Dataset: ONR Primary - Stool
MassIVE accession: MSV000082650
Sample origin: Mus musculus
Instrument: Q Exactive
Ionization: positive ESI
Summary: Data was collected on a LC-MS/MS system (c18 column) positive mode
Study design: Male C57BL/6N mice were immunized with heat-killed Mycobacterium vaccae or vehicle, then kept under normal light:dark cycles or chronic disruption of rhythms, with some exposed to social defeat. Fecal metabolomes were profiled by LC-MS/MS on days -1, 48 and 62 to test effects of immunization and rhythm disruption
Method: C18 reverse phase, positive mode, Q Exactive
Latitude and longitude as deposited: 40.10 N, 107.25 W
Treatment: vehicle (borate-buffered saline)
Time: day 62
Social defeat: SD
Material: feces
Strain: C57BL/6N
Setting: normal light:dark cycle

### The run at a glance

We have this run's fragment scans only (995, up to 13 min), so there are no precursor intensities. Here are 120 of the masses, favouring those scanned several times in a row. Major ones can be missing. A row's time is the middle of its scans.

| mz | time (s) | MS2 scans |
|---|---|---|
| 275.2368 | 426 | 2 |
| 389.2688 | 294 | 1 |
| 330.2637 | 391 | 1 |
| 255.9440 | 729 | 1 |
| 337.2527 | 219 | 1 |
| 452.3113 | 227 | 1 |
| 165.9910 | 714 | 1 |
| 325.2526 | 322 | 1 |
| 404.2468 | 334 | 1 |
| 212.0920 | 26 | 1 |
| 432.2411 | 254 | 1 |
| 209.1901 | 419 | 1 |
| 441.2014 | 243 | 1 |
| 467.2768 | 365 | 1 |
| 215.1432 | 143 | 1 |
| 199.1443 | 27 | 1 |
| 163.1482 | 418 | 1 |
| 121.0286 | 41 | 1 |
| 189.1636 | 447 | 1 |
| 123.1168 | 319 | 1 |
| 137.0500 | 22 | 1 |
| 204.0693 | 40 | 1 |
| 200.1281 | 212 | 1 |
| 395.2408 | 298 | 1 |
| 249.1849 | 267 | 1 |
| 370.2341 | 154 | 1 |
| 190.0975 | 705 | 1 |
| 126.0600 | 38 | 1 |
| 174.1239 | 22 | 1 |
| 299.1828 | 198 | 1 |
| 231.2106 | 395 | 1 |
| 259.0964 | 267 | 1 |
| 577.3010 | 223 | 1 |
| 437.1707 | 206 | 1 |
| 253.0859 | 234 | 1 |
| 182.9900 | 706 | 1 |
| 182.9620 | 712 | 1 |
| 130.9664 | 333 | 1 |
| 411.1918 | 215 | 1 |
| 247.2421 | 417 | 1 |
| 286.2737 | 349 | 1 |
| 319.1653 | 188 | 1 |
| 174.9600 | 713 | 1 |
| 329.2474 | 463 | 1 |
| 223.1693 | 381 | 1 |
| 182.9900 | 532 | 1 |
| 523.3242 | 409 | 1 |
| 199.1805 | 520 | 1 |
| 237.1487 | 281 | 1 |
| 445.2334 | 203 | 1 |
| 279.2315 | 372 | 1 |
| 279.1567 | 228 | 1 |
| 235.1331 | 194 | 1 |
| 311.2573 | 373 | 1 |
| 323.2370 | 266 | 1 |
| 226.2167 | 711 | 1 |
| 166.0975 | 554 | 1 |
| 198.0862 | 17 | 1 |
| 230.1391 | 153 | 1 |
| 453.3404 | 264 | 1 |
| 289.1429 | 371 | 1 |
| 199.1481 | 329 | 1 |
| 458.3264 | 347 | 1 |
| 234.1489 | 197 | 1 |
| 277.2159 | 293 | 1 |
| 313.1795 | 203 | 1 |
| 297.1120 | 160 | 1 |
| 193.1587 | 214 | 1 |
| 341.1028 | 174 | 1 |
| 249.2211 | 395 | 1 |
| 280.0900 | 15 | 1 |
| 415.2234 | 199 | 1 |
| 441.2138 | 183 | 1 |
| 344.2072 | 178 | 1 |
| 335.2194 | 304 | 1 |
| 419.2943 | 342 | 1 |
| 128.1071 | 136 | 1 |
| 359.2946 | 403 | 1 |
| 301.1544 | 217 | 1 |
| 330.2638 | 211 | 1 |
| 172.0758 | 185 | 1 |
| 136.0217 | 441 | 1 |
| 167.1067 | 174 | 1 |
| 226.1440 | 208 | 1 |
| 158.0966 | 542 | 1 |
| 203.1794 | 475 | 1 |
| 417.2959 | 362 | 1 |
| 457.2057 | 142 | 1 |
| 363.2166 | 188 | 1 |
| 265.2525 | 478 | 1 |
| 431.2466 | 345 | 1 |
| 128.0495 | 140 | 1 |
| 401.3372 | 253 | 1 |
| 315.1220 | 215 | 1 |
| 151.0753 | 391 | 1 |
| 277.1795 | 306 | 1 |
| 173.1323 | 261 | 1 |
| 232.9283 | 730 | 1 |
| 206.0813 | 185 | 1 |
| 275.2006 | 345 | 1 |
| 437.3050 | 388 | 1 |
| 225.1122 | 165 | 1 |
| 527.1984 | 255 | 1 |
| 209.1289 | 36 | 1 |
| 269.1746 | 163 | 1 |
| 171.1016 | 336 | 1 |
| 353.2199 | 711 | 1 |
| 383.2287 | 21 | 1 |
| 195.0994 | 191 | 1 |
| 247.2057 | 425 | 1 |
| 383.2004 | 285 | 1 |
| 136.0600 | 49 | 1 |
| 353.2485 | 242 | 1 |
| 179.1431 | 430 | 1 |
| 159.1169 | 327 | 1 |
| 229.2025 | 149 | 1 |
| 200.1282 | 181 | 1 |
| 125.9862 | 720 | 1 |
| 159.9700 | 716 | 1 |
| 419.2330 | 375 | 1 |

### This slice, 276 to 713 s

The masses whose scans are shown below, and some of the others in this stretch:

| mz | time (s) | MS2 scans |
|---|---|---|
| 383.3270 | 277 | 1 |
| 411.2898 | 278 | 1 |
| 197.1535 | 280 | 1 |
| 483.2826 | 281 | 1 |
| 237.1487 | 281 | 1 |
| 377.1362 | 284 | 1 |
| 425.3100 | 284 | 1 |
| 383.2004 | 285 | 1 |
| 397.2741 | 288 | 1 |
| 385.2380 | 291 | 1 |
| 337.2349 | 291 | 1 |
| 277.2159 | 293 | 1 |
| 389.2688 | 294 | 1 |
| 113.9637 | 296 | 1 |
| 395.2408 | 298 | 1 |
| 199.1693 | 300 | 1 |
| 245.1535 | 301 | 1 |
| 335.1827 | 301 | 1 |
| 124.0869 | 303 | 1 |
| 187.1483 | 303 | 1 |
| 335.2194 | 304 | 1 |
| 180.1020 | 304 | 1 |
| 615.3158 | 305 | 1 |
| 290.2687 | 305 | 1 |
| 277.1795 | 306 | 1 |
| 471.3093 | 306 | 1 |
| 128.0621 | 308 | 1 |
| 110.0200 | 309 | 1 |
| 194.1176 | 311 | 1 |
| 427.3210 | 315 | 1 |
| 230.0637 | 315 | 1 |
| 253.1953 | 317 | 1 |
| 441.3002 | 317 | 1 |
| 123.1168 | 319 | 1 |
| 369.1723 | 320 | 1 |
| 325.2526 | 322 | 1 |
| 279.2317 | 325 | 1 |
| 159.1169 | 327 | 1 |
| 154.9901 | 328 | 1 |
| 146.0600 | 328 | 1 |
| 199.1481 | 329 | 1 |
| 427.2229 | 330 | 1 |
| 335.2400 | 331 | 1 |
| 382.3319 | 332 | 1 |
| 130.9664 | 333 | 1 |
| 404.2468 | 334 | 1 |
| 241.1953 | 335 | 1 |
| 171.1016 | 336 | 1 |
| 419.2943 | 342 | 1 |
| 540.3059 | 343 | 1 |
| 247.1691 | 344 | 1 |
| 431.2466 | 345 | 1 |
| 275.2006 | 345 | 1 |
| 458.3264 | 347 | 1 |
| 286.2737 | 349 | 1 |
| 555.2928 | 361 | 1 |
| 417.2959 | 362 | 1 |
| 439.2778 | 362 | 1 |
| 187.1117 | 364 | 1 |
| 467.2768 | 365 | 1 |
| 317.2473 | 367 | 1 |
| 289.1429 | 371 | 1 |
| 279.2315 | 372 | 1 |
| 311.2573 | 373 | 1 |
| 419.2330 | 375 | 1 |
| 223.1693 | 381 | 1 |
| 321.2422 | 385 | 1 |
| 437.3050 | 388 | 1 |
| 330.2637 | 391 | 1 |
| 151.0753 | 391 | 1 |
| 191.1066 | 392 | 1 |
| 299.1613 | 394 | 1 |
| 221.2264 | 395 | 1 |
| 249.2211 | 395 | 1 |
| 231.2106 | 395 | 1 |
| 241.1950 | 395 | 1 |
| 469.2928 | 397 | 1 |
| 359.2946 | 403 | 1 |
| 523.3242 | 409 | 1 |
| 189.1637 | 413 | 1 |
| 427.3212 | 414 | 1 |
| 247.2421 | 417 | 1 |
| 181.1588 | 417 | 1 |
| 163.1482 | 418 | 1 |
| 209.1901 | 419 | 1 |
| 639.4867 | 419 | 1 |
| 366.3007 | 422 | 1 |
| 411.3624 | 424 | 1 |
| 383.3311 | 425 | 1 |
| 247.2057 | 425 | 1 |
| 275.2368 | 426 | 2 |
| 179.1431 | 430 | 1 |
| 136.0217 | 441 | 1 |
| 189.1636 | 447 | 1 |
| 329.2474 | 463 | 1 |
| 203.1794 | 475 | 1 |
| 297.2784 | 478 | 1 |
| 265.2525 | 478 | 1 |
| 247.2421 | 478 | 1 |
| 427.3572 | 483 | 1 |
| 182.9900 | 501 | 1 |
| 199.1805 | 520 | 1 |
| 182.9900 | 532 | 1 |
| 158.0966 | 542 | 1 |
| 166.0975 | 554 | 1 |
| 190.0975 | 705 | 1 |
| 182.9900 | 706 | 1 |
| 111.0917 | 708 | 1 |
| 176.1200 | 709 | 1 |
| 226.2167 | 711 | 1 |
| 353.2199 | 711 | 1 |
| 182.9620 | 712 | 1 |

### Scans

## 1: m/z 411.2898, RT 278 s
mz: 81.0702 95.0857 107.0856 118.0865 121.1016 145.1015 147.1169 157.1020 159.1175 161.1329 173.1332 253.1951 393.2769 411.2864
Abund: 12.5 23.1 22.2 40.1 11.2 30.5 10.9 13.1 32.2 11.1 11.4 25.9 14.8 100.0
Low-mass fragments fit 173.1332 C13H17+, 161.1329 C12H17+, 159.1175 C12H15+, 157.1020 C12H13+, 147.1169 C11H15+, 145.1015 C11H13+, 121.1016 C9H13+, 118.0865 C5H12NO2+, 107.0856 C8H11+, 95.0857 C7H11+, 81.0702 C6H9+. Formula: undetermined. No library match.

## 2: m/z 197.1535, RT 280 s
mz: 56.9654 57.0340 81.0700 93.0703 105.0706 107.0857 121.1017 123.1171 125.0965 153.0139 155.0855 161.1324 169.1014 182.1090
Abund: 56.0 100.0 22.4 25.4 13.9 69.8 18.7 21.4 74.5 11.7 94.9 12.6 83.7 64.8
Composition C12H21O2+; not identified further.
Chance of each structure for C12H20O2 [M+H]+: 0.13 2,2,5-trimethyl-6-propanoylcyclohexan-1-one, CCC(=O)C1C(=O)C(C)(C)CCC1C; 0.04 [8-(hydroxymethyl)-4-tricyclo[5.2.1.02,6]decanyl]methanol, OCC1CC2C3CC(CO)C(C3)C2C1; 0.83 something else
Assigned peaks: 161.1324 C12H17+; 125.0965 C8H13O+; 123.1171 C9H15+; 121.1017 C9H13+; 107.0857 C8H11+; 105.0706 C8H9+; 93.0703 C7H9+; 81.0700 C6H9+; 57.0340 C3H5O+

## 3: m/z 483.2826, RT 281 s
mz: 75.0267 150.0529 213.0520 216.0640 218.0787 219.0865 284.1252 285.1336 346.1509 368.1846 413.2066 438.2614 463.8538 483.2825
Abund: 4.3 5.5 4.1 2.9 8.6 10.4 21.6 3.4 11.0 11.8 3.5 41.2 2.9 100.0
Ion C26H40N2NaO5+, likely [M+Na]+ of C26H40N2O5; structure open. This ion alone may not settle the call.
Assigned peaks: 483.2825 precursor; 438.2614 C25H37NNaO4+; 413.2066 C21H30N2NaO5+; 368.1846 C20H27NNaO4+; 346.1509 C16H23N2NaO5+•; 284.1252 C15H19NNaO3+; 219.0865 C10H14NNaO3+•; 218.0787 C10H13NNaO3+; 216.0640 C10H11NNaO3+; 213.0520 C11H10NaO3+; 150.0529 C6H9NNaO2+

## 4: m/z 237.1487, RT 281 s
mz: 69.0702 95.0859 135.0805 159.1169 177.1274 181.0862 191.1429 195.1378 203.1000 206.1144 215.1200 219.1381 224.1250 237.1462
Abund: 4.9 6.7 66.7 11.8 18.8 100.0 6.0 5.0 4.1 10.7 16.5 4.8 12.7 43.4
Composition C14H21O3+; not identified further.
Assigned peaks: 237.1462 precursor; 219.1381 C14H19O2+; 195.1378 C12H19O2+; 191.1429 C13H19O+; 181.0862 C10H13O3+; 177.1274 C12H17O+; 159.1169 C12H15+; 135.0805 C9H11O+; 95.0859 C7H11+; 69.0702 C5H9+

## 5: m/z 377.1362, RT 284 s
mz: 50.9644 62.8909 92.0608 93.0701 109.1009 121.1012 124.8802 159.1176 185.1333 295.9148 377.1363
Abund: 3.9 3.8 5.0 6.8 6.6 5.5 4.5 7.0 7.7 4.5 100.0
Composition C21H22NaO5+; not identified further. This scan alone may not settle the call.
Chance of each structure for C21H22O5 [M+Na]+: 0.24 isoxanthohumol, COc1cc(O)c(CC=C(C)C)c2c1C(=O)CC(c1ccc(O)cc1)O2; 0.04 6-Methyl-8-prenylnaringenin, CC(C)=CCc1c(O)c(C)c(O)c2c1OC(c1ccc(O)cc1)CC2=O; 0.72 something else
Assigned peaks: 377.1363 precursor; 185.1333 C14H17+; 159.1176 C12H15+; 121.1012 C9H13+; 109.1009 C8H13+; 93.0701 C7H9+

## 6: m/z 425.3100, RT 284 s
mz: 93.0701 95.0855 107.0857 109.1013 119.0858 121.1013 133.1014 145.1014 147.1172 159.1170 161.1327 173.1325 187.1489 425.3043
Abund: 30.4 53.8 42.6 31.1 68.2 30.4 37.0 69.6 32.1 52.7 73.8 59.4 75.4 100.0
Candidate ion formulas, none certain: C21H45O8+ 0.62. The first would be C21H44O8 as [M+H]+. If C21H45O8+: fragment formulas: 187.1489 C14H19+, 173.1325 C13H17+, 161.1327 C12H17+, 159.1170 C12H15+, 147.1172 C11H15+, 145.1014 C11H13+, 133.1014 C10H13+, 121.1013 C9H13+, 119.0858 C9H11+, 109.1013 C8H13+, 107.0857 C8H11+, 95.0855 C7H11+, 93.0701 C7H9+. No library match.

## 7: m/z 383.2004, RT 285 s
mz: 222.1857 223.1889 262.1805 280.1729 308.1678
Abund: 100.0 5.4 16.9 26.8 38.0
Tentative composition C19H31N2O4S+. This ion alone may not settle the call.
Assigned peaks: 308.1678 C17H26NO2S+; 280.1729 C16H26NOS+; 262.1805 C16H24NO2+; 222.1857 C14H24NO+

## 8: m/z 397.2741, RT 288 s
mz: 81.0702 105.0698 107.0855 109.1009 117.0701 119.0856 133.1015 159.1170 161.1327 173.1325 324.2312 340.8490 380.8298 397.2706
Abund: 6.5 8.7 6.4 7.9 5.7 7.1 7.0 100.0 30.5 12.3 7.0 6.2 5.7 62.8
Candidate ion formulas, none certain: C26H37O3+ 0.90. If C26H37O3+: assigned product ions: 173.1325 C13H17+, 161.1327 C12H17+, 159.1170 C12H15+, 133.1015 C10H13+, 119.0856 C9H11+, 117.0701 C9H9+, 109.1009 C8H13+, 107.0855 C8H11+, 105.0698 C8H9+, 81.0702 C6H9+. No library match.

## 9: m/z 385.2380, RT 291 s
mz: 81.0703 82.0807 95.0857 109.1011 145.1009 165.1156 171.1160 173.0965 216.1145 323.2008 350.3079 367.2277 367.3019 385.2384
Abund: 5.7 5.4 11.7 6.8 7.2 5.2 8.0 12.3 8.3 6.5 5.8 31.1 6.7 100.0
Tentative composition C24H33O4+.
Assigned peaks: 385.2384 precursor; 367.2277 C24H31O3+; 323.2008 C22H27O2+; 216.1145 C14H16O2+•; 173.0965 C12H13O+; 145.1009 C11H13+; 109.1011 C8H13+; 95.0857 C7H11+; 81.0703 C6H9+

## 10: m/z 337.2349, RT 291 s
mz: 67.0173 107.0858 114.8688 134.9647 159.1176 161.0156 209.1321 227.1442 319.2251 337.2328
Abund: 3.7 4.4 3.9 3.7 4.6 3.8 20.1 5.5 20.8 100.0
Mass differences fit H2O to 319.2251. Low-mass fragments fit 107.0858 C8H11+. Formula: undetermined. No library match.

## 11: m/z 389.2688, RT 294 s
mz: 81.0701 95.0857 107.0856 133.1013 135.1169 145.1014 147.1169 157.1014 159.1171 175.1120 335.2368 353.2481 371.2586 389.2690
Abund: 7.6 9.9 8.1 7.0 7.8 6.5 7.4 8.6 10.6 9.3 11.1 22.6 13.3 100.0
Ion C24H37O4+, likely [M+H-2H2O]+ of C24H40O6; structure open. Likely class: Steroids and steroid derivatives.
Chance of each structure: 0.11 3beta,7alpha,12alpha-Trihydroxychol-5-en-24-oic Acid, CC(CCC(=O)O)C1CCC2C3C(O)C=C4CC(O)CCC4(C)C3CC(O)C12C as [M+H-H2O]+; 0.05 CC(CCC(=O)O)C1CCC2C3C(O)C(O)C4CC(O)CCC4(C)C3CC(O)C12C as [M+H-2H2O]+; 0.04 CC(CCC(=O)O)C1CCC2C3C(=O)C(O)C4CC(O)CCC4(C)C3CCC12C as [M+H-H2O]+; 0.80 something else
Assigned peaks: 389.2690 precursor; 371.2586 C24H35O3+; 353.2481 C24H33O2+; 335.2368 C24H31O+; 175.1120 C12H15O+; 159.1171 C12H15+; 157.1014 C12H13+; 147.1169 C11H15+; 145.1014 C11H13+; 135.1169 C10H15+; 133.1013 C10H13+; 107.0856 C8H11+; 95.0857 C7H11+; 81.0701 C6H9+

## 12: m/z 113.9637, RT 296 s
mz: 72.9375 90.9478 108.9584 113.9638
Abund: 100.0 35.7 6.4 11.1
Reads as iron adduct ion (FeC2H4NO+).

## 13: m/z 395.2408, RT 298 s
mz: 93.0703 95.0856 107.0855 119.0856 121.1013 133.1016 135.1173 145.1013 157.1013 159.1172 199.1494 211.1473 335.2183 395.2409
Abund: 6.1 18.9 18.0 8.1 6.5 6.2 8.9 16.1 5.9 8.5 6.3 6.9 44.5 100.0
Ion C20H36NaO6+, likely [M+Na]+ of C20H36O6; structure open.
Assigned peaks: 395.2409 precursor; 335.2183 C18H32NaO4+; 159.1172 C12H15+; 157.1013 C12H13+; 145.1013 C11H13+; 135.1173 C10H15+; 133.1016 C10H13+; 121.1013 C9H13+; 119.0856 C9H11+; 107.0855 C8H11+; 95.0856 C7H11+; 93.0703 C7H9+

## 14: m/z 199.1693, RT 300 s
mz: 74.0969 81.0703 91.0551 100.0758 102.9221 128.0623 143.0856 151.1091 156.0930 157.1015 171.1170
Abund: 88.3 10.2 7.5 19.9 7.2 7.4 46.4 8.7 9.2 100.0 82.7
Ion C12H23O2+, likely [M+H]+ of C12H22O2; structure open. Much of the strong signal is not assigned to this ion.

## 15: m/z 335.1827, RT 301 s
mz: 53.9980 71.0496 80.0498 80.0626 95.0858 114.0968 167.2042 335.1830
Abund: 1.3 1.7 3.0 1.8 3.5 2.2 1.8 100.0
Tentatively Arteether, CCOC1OC2OC3(C)CCC4C(C)CCC(C1C)C24OO3 (C17H28O5, [M+Na]+).

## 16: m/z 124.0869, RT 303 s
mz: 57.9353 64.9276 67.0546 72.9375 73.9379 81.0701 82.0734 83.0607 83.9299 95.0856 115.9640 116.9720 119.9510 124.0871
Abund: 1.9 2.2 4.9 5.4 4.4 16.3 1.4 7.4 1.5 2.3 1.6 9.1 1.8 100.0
Composition C6H10N3+; not identified further.

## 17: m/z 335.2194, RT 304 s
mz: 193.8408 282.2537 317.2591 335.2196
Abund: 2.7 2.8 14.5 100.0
Tentative composition C18H32NaO4+.

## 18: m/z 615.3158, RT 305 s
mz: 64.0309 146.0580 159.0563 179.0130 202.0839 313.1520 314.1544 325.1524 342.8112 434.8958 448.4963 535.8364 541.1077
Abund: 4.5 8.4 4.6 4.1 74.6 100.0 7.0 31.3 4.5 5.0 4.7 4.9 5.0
[M+Na]+ of C33H44N4O6, probably Urobilinogen, CCC1=C(C)C(Cc2[nH]c(Cc3[nH]c(CC4NC(=O)C(C)=C4CC)c(C)c3CCC(=O)O)c(CCC(=O)O)c2C)NC1=O. Likely class: Tetrapyrroles and derivatives.
Chance of each structure for C33H44N4O6 [M+Na]+: 0.72 Urobilinogen, CCC1=C(C)C(Cc2[nH]c(Cc3[nH]c(CC4NC(=O)C(C)=C4CC)c(C)c3CCC(=O)O)c(CCC(=O)O)c2C)NC1=O; 0.08 CCC1=C(C)C(Cc2[nH]c(Cc3[nH]c(CC4NC(=O)C(CC)=C4C)c(C)c3CCC(=O)O)c(CCC(=O)O)c2C)NC1=O; 0.20 something else
Assigned peaks: 202.0839 C10H13NNaO2+; 159.0563 C9H7N2O+; 146.0580 C7H9NNaO+

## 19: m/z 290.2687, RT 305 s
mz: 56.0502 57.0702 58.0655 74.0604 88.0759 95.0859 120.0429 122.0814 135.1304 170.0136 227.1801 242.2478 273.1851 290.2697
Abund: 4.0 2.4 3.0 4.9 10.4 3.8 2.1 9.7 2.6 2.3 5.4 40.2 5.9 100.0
Ion C16H36NO3+, likely [M+H]+ of C16H35NO3; structure open. Likely class: Organonitrogen compounds.
Chance of each structure for C16H35NO3 [M+H]+: 0.49 N,N-bis(2-hydroxyethyl)dodecan-1-amine oxide, CCCCCCCCCCCC[N+]([O-])(CCO)CCO; 0.51 something else
Assigned peaks: 290.2697 precursor; 242.2478 C15H32NO+; 122.0814 C4H12NO3+; 95.0859 C7H11+; 88.0759 C4H10NO+; 74.0604 C3H8NO+; 58.0655 C3H8N+; 57.0702 C4H9+; 56.0502 C3H6N+

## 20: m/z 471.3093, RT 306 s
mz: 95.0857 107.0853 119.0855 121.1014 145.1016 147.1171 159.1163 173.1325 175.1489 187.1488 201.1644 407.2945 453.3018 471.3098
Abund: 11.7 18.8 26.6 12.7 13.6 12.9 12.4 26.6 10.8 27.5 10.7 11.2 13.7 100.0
Tentative composition C29H43O5+.
Assigned peaks: 471.3098 precursor; 453.3018 C29H41O4+; 407.2945 C28H39O2+; 201.1644 C15H21+; 187.1488 C14H19+; 175.1489 C13H19+; 173.1325 C13H17+; 159.1163 C12H15+; 147.1171 C11H15+; 145.1016 C11H13+; 121.1014 C9H13+; 119.0855 C9H11+; 107.0853 C8H11+; 95.0857 C7H11+

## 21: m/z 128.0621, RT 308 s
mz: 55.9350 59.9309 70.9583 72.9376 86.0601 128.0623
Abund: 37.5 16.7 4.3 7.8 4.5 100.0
Reads as inorganic or metal-containing ion. This scan alone may not settle the call.

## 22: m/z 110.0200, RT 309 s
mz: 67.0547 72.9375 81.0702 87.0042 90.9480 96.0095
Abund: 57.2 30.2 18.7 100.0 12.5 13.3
Formula: undetermined. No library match.

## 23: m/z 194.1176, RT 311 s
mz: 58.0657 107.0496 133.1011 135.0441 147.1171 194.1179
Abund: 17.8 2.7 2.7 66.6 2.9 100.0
Tentatively (4-carboxyphenyl)methyl-trimethylazanium, C[N+](C)(C)Cc1ccc(C(=O)O)cc1 (C11H16NO2, [M]+).
Chance of each structure for C11H16NO2 [M]+: 0.58 (4-carboxyphenyl)methyl-trimethylazanium, C[N+](C)(C)Cc1ccc(C(=O)O)cc1; 0.06 (3-carboxyphenyl)methyl-trimethylazanium, C[N+](C)(C)Cc1cccc(C(=O)O)c1; 0.36 something else
Assigned peaks: 194.1179 precursor; 135.0441 C8H7O2+; 133.1011 C10H13+; 107.0496 C7H7O+; 58.0657 C3H8N+

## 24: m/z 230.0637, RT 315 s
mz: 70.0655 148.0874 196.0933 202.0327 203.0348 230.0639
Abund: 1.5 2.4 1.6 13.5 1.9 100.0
Tentative composition C13H12NOS+.
Assigned peaks: 230.0639 precursor; 202.0327 C11H8NOS+

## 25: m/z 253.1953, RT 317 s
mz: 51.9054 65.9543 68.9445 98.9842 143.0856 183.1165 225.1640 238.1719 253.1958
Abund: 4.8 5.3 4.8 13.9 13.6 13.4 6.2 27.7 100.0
Tentative composition C19H25+.
Assigned peaks: 253.1958 precursor; 238.1719 C18H22+•; 225.1640 C17H21+; 183.1165 C14H15+; 143.0856 C11H11+

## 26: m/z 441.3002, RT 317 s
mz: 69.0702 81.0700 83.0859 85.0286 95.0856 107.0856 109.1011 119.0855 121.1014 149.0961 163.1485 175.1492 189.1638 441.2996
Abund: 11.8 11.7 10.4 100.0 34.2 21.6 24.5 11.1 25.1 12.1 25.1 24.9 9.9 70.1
Ion C28H41O4+, likely [M+H]+ of C28H40O4; structure open. This scan alone may not settle the call.
Assigned peaks: 441.2996 precursor; 189.1638 C14H21+; 175.1492 C13H19+; 163.1485 C12H19+; 149.0961 C10H13O+; 121.1014 C9H13+; 119.0855 C9H11+; 109.1011 C8H13+; 107.0856 C8H11+; 95.0856 C7H11+; 85.0286 C4H5O2+; 83.0859 C6H11+; 81.0700 C6H9+; 69.0702 C5H9+

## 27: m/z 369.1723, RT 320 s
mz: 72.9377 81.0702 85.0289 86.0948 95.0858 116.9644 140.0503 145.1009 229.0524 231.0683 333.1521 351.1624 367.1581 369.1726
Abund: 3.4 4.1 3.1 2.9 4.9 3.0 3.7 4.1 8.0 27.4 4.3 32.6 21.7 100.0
Reads as iron adduct ion (FeC18H33O4+).

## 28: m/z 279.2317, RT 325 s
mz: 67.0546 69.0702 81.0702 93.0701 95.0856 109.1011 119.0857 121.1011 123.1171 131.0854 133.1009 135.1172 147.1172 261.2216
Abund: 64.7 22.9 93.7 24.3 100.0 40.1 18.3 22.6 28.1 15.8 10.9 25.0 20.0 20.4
[M+H]+ of FA 18:3, C18H30O2; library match, given at the level the spectrum supports. (fatty acid).
Assigned peaks: 261.2216 C18H29O+; 147.1172 C11H15+; 135.1172 C10H15+; 133.1009 C10H13+; 131.0854 C10H11+; 123.1171 C9H15+; 121.1011 C9H13+; 119.0857 C9H11+; 109.1011 C8H13+; 95.0856 C7H11+; 93.0701 C7H9+; 81.0702 C6H9+; 69.0702 C5H9+; 67.0546 C5H7+

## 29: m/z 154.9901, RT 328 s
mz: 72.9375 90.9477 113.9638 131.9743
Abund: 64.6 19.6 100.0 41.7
Reads as inorganic or metal-containing ion.

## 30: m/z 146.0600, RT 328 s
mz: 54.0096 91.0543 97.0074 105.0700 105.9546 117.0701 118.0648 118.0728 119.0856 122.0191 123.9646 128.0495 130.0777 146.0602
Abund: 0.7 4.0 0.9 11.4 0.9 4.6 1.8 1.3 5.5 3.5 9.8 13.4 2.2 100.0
Composition C9H8NO+; not identified further.

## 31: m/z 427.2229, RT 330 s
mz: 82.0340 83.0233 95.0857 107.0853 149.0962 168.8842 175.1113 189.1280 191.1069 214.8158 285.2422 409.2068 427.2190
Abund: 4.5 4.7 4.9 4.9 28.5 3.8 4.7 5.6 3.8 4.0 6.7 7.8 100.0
Low-mass fragments fit 149.0962 C10H13O+, 107.0853 C8H11+, 95.0857 C7H11+. Formula: undetermined. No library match.

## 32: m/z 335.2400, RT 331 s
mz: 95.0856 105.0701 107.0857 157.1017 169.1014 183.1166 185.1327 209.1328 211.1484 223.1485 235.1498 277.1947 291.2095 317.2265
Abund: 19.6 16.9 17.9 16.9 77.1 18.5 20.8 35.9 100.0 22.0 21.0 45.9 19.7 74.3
Low-mass fragments fit 107.0857 C8H11+, 105.0701 C8H9+, 95.0856 C7H11+. Formula: undetermined. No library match.

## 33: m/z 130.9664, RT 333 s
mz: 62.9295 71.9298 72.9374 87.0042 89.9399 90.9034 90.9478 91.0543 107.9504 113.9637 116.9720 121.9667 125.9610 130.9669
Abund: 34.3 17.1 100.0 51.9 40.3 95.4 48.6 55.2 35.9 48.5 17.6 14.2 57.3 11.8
Reads as inorganic or metal-containing ion.

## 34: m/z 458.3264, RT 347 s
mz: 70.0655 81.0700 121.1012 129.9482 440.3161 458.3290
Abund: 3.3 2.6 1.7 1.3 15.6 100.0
Composition C28H44NO4+; not identified further.
Chance of each structure for C28H43NO4 [M+H]+: 0.11 CCOC(=O)c1cnc(CC(C)C2CCC3C4CCC5CC(C)(O)CCC5C4CCC23C)o1; 0.06 C=C(C)CNC(=O)c1ccc(OCCC(O)C(C)C2CCC(C)C3CCC(C)OCC32)cc1; 0.83 something else
Assigned peaks: 458.3290 precursor; 440.3161 C28H42NO3+; 121.1012 C9H13+; 81.0700 C6H9+; 70.0655 C4H8N+

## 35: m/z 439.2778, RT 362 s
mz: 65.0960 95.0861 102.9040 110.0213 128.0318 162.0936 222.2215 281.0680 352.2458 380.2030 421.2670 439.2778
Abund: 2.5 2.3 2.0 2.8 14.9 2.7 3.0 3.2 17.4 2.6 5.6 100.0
Ion C21H40N2NaO6+, likely [M+Na]+ of C21H40N2O6; structure open. Likely class: Carboxylic acids and derivatives.
Chance of each structure for C21H40N2O6 [M+Na]+: 0.07 CCCCCCCCCCCCCC(O)CC(=O)NCC(=O)NC(CO)C(=O)O (in silico); 0.05 CC(C)CCCCCCCCCCC(O)CC(=O)NCC(=O)NC(CO)C(=O)O (in silico); 0.88 something else
Assigned peaks: 439.2778 precursor; 421.2670 C21H38N2NaO5+; 352.2458 C18H35NNaO4+; 222.2215 C15H28N+; 128.0318 C3H7NNaO3+; 110.0213 C3H5NNaO2+; 95.0861 C7H11+

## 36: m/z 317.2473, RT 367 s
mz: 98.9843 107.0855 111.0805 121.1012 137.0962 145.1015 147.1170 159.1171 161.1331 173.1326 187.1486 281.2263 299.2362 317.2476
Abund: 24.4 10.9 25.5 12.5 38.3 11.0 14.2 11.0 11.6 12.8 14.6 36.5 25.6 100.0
Ion C21H33O2+, likely [M+H]+ of C21H32O2; structure open. Likely class: Steroids and steroid derivatives.
Chance of each structure for C21H32O2 [M+H]+: 0.37 5beta-pregnan-3,20-dione, CC(=O)C1CCC2C3CCC4CC(=O)CCC4(C)C3CCC12C; 0.11 CC1=C2CC(O)CCC2(C)C2CCC3(C)C(=O)C(C)CC3C2C1; 0.05 CC1=C2CCC3C(CCC4(C)C3CCC4(C)O)C2(C)CCC1=O; 0.04 Aglawone, CC=C1C(=O)CC2C3CCC4CC(O)CCC4(C)C3CCC12C; 0.04 CC(=O)C1(C)CCC2C3CCC4CC(O)CCC45C(CC21C)C35; 0.39 something else
Assigned peaks: 317.2476 precursor; 299.2362 C21H31O+; 281.2263 C21H29+; 187.1486 C14H19+; 173.1326 C13H17+; 161.1331 C12H17+; 159.1171 C12H15+; 147.1170 C11H15+; 145.1015 C11H13+; 137.0962 C9H13O+; 121.1012 C9H13+; 111.0805 C7H11O+; 107.0855 C8H11+

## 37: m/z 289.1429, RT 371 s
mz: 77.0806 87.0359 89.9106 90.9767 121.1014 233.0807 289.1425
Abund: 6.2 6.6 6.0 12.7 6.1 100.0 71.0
Composition C17H21O4+; not identified further.
Assigned peaks: 289.1425 precursor; 233.0807 C13H13O4+; 121.1014 C9H13+

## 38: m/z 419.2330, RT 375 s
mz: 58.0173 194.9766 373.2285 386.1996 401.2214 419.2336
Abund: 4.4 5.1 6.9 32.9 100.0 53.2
Composition C26H31N2O3+; not identified further.
Assigned peaks: 419.2336 precursor; 401.2214 C26H29N2O2+; 386.1996 C25H26N2O2+•; 373.2285 C25H29N2O+

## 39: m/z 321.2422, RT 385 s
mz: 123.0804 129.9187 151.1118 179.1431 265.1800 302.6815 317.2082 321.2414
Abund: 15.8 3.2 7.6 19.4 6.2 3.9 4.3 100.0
Composition C20H33O3+; not identified further.
Assigned peaks: 321.2414 precursor; 265.1800 C16H25O3+; 179.1431 C12H19O+; 151.1118 C10H15O+; 123.0804 C8H11O+

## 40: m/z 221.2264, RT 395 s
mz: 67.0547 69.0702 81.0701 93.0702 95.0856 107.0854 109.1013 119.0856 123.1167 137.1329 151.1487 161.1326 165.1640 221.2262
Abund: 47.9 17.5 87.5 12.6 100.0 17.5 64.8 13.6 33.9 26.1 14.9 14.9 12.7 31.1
Composition C16H29+; not identified further.
Assigned peaks: 221.2262 precursor; 165.1640 C12H21+; 151.1487 C11H19+; 137.1329 C10H17+; 123.1167 C9H15+; 109.1013 C8H13+; 107.0854 C8H11+; 95.0856 C7H11+; 93.0702 C7H9+; 81.0701 C6H9+; 69.0702 C5H9+; 67.0547 C5H7+

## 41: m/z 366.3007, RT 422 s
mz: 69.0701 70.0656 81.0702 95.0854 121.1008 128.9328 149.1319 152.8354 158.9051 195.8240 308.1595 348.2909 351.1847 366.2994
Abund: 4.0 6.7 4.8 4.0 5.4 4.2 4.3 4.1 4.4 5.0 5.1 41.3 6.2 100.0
Composition C22H40NO3+; not identified further.
Assigned peaks: 366.2994 precursor; 348.2909 C22H38NO2+; 149.1319 C11H17+; 121.1008 C9H13+; 95.0854 C7H11+; 81.0702 C6H9+; 70.0656 C4H8N+; 69.0701 C5H9+

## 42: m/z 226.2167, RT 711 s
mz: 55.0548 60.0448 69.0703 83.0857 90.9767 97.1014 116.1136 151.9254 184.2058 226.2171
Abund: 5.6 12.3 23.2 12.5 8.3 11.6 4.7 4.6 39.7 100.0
Composition C14H28NO+; not identified further.
Assigned peaks: 226.2171 precursor; 184.2058 C12H26N+; 97.1014 C7H13+; 83.0857 C6H11+; 69.0703 C5H9+; 60.0448 C2H6NO+; 55.0548 C4H7+

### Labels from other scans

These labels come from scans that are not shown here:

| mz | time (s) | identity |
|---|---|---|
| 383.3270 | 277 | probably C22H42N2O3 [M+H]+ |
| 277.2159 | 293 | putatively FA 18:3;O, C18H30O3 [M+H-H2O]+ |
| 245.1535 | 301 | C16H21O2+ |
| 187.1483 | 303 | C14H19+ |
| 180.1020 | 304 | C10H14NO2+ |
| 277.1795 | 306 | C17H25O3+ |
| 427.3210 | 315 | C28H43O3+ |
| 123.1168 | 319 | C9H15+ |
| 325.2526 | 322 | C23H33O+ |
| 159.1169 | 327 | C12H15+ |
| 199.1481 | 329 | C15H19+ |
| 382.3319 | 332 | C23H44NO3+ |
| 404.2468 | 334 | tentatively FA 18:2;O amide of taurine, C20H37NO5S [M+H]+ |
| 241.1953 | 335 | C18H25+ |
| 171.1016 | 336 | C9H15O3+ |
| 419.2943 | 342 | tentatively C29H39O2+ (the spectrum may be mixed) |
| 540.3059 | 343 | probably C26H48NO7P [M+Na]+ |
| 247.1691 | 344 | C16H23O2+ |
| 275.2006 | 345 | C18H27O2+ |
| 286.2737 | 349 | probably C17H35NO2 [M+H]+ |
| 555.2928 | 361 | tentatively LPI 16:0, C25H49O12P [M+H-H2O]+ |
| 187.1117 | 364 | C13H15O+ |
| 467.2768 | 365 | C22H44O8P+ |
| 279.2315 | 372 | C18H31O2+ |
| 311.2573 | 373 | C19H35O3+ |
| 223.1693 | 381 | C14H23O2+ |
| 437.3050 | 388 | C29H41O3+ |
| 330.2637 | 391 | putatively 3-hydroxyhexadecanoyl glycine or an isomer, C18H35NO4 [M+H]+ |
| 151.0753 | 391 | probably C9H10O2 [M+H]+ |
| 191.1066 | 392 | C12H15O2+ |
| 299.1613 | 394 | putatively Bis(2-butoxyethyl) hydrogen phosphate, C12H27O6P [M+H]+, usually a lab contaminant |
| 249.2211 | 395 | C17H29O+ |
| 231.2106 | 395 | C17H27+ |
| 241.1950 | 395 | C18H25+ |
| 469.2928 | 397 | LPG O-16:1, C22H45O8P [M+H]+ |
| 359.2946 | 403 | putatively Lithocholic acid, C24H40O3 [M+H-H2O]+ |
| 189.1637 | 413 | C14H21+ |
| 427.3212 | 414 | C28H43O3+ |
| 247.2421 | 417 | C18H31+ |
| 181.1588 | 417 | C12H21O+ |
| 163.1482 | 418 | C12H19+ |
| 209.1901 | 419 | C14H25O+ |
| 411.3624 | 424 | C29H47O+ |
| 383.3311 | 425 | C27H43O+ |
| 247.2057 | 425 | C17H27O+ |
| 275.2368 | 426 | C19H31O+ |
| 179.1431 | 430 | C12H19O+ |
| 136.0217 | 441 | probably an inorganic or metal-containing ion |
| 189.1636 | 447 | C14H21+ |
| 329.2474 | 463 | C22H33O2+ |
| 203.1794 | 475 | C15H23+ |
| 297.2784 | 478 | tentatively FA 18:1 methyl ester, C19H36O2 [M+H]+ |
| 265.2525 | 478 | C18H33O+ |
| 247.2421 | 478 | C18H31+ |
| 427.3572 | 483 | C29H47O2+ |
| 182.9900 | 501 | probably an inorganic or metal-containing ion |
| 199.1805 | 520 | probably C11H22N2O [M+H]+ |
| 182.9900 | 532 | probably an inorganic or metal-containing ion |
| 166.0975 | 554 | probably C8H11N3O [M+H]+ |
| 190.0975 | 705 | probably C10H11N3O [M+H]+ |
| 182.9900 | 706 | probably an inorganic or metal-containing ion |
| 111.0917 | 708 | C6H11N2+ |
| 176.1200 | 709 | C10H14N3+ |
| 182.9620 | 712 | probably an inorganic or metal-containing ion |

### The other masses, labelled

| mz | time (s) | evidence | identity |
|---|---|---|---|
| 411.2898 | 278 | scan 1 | unlabelled |
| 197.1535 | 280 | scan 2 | C12H21O2+ |
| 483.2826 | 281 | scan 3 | probably C26H40N2O5 [M+Na]+ |
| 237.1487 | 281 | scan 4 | C14H21O3+ |
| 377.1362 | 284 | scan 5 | probably C21H22NaO5+ |
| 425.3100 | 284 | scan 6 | unlabelled |
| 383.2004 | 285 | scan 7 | tentatively C19H31N2O4S+ |
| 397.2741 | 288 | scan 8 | unlabelled |
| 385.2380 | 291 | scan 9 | tentatively C24H33O4+ |
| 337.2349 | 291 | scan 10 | unlabelled |
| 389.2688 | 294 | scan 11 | probably C24H40O6 [M+H-2H2O]+ |
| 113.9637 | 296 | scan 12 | probably an iron adduct ion |
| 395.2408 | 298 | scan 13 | probably C20H36O6 [M+Na]+ |
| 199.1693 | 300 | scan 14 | probably C12H22O2 [M+H]+ (the spectrum may be mixed) |
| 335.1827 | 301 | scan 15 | tentatively Arteether, C17H28O5 [M+Na]+ |
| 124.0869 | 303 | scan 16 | probably C6H10N3+ |
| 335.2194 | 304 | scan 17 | tentatively C18H32NaO4+ |
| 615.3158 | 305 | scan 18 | likely Urobilinogen, C33H44N4O6 [M+Na]+ |
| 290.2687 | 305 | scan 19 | probably C16H35NO3 [M+H]+ |
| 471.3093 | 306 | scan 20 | tentatively C29H43O5+ |
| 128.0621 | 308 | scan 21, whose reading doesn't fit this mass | unlabelled |
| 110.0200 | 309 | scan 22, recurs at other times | unlabelled (perhaps background, or a peak's tail) |
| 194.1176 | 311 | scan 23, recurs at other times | tentatively (4-carboxyphenyl)methyl-trimethylazanium, C11H16NO2 [M]+, usually a lab contaminant (perhaps background, or a peak's tail) |
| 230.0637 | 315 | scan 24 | tentatively C13H12NOS+ |
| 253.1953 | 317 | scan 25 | tentatively C19H25+ |
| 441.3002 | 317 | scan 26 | probably C28H40O4 [M+H]+ |
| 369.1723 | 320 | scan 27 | probably an iron adduct ion |
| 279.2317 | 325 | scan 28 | putatively FA 18:3, C18H30O2 [M+H]+ |
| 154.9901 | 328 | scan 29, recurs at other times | probably an inorganic or metal-containing ion (perhaps background, or a peak's tail) |
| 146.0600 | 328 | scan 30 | probably C9H8NO+ |
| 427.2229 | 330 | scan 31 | unlabelled |
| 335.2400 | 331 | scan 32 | unlabelled |
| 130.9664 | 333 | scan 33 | probably an inorganic or metal-containing ion |
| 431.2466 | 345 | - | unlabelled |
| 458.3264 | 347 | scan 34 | C28H44NO4+ |
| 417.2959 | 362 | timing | probably [M+H]+ of the molecule that gives 439.2778 (C21H40N2O6) |
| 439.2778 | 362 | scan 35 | probably C21H40N2O6 [M+Na]+ |
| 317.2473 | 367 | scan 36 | probably C21H32O2 [M+H]+ |
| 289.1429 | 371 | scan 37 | C17H21O4+ |
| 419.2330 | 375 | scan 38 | C26H31N2O3+ |
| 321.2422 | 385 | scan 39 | C20H33O3+ |
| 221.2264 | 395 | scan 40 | C16H29+ |
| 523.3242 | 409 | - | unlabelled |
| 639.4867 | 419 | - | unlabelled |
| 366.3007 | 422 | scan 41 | C22H40NO3+ |
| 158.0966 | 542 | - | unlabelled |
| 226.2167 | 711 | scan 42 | C14H28NO+ |
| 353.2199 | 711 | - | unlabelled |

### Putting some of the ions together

- At 362 s, 2 masses probably come from one molecule, C21H40N2O6: 439.2778 [M+Na]+ and 417.2959 [M+H]+.